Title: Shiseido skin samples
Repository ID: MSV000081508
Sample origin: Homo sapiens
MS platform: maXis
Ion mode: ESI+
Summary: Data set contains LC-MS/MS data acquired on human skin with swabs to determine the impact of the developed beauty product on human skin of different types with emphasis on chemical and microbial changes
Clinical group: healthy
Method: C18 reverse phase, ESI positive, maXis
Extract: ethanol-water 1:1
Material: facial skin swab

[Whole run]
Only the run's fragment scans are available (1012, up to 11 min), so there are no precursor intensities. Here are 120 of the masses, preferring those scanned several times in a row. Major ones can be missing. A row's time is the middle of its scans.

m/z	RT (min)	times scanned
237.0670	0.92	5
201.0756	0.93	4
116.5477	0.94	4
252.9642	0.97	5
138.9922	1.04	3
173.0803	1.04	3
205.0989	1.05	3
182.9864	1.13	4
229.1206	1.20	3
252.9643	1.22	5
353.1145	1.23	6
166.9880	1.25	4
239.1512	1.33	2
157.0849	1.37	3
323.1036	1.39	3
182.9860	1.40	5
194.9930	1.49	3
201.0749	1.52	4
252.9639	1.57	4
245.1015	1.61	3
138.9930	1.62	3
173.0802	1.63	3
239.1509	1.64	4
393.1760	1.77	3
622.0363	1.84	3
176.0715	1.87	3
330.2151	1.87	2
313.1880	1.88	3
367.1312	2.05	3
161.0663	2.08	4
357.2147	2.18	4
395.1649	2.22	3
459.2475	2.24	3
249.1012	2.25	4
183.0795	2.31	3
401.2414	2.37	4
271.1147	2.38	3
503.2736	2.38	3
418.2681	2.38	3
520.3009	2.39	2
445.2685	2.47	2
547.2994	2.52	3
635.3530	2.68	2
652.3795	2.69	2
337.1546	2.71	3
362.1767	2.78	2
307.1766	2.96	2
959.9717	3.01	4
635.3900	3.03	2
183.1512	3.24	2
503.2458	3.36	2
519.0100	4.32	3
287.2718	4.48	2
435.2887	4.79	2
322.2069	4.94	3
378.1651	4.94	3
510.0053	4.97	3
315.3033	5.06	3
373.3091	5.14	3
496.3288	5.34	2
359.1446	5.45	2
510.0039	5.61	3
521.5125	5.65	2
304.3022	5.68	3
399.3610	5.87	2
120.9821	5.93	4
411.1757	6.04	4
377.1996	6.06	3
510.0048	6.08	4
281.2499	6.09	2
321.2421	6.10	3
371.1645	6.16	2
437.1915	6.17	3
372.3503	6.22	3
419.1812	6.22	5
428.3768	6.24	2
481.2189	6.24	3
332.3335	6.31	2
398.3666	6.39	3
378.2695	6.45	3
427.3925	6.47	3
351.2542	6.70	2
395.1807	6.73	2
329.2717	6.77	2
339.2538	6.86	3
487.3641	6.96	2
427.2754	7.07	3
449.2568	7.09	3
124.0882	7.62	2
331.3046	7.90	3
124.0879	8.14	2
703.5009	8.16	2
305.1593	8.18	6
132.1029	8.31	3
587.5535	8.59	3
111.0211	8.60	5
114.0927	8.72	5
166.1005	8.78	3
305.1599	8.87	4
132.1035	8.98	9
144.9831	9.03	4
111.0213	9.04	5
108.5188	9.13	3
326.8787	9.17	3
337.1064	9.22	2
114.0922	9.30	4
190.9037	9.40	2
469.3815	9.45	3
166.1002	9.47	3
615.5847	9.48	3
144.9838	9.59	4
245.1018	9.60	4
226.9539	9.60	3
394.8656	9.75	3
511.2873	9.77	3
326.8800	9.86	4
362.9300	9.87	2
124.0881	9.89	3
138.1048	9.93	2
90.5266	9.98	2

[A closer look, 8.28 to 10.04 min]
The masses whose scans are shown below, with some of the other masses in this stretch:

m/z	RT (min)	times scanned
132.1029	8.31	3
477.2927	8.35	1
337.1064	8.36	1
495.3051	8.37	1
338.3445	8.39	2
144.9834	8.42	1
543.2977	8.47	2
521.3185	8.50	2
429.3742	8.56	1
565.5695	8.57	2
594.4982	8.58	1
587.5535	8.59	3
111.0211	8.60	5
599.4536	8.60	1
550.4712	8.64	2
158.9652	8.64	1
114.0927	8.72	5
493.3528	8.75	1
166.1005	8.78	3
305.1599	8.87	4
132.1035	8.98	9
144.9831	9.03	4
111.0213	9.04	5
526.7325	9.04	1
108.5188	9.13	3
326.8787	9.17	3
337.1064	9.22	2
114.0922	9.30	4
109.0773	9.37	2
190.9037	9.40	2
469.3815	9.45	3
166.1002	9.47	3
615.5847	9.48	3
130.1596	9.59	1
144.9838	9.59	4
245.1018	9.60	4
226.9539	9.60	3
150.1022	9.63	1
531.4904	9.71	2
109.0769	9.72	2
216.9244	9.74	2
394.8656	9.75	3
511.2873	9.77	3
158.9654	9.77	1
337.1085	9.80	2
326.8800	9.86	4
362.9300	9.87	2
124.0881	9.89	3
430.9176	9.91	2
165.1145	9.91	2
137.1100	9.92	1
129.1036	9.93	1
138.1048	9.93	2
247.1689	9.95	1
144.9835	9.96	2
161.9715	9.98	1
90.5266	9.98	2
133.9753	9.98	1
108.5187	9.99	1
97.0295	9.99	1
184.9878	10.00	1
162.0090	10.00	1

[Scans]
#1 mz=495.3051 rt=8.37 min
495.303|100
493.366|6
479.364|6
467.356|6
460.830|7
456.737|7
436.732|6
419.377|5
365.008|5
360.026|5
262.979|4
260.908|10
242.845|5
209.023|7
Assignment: Tentative composition C29H45NaO3P+. This ion alone may not settle the call.

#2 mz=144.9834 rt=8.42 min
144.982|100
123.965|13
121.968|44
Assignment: The ion is C5H2N2NaS+. A better scan would help confirm this.

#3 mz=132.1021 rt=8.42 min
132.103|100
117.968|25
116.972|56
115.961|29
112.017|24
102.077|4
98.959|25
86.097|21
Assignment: Ion C6H14NO2+, likely [M+H]+ of C6H13NO2; structure open. Much of the strong signal is not assigned to this ion.

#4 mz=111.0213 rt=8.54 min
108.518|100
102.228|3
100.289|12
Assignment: Tentative composition C2H8O3P+. A better scan would help confirm this.

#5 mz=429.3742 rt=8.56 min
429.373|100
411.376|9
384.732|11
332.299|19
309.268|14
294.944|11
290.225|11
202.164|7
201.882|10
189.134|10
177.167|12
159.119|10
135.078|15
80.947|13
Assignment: Tentative composition C29H49O2+. A better scan would help confirm this.

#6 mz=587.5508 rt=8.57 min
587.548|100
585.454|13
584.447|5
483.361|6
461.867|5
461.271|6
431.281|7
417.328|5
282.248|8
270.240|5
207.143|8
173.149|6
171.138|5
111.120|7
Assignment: Tentative composition C36H72N2NaO2+. This ion alone may not settle the call.

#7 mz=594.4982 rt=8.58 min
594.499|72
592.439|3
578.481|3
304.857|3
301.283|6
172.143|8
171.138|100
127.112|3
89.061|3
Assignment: Candidate ion formulas, none certain: C38H64N3O2+, score 0.41.

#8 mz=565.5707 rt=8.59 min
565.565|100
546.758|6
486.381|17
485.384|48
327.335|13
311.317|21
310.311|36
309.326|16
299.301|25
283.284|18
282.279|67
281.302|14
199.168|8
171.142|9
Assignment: Likely N-[2-(hexadecanoylamino)ethyl]octadecanamide, CCCCCCCCCCCCCCCCCC(=O)NCCNC(=O)CCCCCCCCCCCCCCC or a close isomer (C36H72N2O2, [M+H]+). A better scan would help confirm this. (p = 0.74).
Peaks:
199.168 C12H23O2+
282.279 C18H36NO+
309.326 C20H41N2+
310.311 C20H40NO+
327.335 C20H43N2O+
565.565 C36H73N2O2+ (precursor)

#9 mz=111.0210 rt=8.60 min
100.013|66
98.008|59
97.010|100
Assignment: Tentative composition C2H8O3P+. A better scan would help confirm this.

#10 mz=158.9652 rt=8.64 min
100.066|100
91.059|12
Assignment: Likely salt cluster ion. A better scan would help confirm this. (p = 0.94)

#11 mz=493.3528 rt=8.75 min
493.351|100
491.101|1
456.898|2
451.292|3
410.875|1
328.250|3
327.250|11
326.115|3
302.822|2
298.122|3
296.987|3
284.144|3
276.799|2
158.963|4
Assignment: Tentative composition C27H50NaO6+. A better scan would help confirm this.

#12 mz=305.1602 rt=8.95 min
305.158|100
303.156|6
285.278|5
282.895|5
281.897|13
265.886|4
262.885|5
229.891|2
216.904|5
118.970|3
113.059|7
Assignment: Tentative composition C12H26NaO7+. This ion alone may not settle the call.

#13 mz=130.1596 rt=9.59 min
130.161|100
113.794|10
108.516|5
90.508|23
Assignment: Tentative composition C8H20N+. A better scan would help confirm this.

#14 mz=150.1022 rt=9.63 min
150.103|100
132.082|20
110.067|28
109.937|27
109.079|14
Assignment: Tentative composition C8H12N3+. A better scan would help confirm this.

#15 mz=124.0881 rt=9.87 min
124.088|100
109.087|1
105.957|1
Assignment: Tentative composition C6H10N3+. A better scan would help confirm this.

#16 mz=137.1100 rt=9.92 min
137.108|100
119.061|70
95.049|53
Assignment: Tentative composition C8H13N2+.

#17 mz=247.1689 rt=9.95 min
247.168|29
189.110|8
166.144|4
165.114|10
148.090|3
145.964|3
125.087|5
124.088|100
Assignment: Tentative composition C12H19N6+. A better scan would help confirm this. (p = 0.87).
Peaks:
124.088 C6H10N3+
165.114 C8H13N4+ loss of C4H6N2
247.168 C12H19N6+ (precursor)

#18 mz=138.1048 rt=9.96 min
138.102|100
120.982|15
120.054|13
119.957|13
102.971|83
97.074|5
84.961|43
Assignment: Ion C7H12N3+, likely [M+H]+ of C7H11N3; structure open.

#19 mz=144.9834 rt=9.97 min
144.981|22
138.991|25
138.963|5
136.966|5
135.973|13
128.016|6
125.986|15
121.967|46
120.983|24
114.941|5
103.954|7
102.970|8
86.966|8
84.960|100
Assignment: Likely inorganic or metal-containing ion. (p = 0.80)

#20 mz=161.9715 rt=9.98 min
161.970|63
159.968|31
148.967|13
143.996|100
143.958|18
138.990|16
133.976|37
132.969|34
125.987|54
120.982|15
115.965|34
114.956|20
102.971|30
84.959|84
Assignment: Likely inorganic or metal-containing ion. (p = 0.80)

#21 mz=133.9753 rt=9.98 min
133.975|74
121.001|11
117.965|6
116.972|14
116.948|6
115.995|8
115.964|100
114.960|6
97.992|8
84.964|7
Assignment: Likely inorganic or metal-containing ion. A better scan would help confirm this. (p = 0.74)

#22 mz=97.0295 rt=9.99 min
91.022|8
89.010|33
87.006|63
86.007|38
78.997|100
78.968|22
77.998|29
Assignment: Tentative composition C5H5O2+. A better scan would help confirm this. Much of the strong signal is not assigned to this ion.

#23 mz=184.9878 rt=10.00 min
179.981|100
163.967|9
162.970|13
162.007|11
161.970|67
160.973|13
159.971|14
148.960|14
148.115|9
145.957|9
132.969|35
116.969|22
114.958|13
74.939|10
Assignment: Likely inorganic or metal-containing ion. A better scan would help confirm this. (p = 0.78)

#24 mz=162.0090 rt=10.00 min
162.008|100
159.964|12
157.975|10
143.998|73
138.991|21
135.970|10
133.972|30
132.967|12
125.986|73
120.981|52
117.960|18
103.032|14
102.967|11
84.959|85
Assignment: Likely inorganic or metal-containing ion. (p = 0.80)

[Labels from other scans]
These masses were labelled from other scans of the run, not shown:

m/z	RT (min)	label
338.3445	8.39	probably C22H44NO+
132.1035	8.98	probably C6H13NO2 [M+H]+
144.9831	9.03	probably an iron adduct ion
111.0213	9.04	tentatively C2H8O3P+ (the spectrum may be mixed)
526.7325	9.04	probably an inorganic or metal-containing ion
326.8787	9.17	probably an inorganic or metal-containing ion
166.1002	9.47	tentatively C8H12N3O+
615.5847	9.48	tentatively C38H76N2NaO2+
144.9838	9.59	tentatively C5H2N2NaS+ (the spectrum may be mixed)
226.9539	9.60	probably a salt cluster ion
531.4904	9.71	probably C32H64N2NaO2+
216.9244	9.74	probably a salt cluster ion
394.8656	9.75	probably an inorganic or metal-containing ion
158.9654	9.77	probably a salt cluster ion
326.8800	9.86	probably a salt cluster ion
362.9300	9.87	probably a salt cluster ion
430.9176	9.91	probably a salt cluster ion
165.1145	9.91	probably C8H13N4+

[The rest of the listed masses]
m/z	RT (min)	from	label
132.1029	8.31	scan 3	probably C6H13NO2 [M+H]+ (the spectrum may be mixed)
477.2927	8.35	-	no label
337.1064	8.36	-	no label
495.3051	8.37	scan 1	tentatively C29H45NaO3P+
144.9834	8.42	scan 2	probably C5H2N2NaS+
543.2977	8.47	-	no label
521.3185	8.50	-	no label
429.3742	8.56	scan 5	tentatively C29H49O2+
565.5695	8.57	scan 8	likely N-[2-(hexadecanoylamino)ethyl]octadecanamide or an isomer, C36H72N2O2 [M+H]+, usually a lab contaminant
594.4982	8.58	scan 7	no label
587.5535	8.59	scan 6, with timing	probably [M+Na]+ of the molecule that gives 565.5695 (likely N-[2-(hexadecanoylamino)ethyl]octadecanamide or an isomer), usually a lab contaminant
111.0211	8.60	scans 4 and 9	tentatively C2H8O3P+
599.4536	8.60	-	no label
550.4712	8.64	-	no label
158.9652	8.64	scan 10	probably a salt cluster ion
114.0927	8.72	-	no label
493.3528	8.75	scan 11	tentatively C27H50NaO6+
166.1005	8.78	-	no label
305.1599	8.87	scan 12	tentatively C12H26NaO7+
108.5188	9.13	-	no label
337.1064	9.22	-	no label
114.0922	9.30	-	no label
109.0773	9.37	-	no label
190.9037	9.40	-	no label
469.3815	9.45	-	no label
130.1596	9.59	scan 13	tentatively C8H20N+
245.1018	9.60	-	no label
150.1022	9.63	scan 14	tentatively C8H12N3+
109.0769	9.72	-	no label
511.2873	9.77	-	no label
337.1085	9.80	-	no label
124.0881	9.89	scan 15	tentatively C6H10N3+
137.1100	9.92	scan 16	tentatively C8H13N2+
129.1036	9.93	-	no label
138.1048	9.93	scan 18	probably C7H11N3 [M+H]+
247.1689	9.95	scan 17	tentatively C12H19N6+
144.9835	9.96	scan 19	probably an inorganic or metal-containing ion
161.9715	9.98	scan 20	probably an inorganic or metal-containing ion
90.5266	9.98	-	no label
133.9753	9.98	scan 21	probably an inorganic or metal-containing ion
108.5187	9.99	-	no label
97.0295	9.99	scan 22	tentatively C5H5O2+ (the spectrum may be mixed)
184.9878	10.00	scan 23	probably an inorganic or metal-containing ion
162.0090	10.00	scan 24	probably an inorganic or metal-containing ion

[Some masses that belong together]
- At 8.57 min, 2 masses probably come from one molecule, likely N-[2-(hexadecanoylamino)ethyl]octadecanamide or an isomer (C36H72N2O2), usually a lab contaminant: 565.5695 [M+H]+ and 587.5535 [M+Na]+.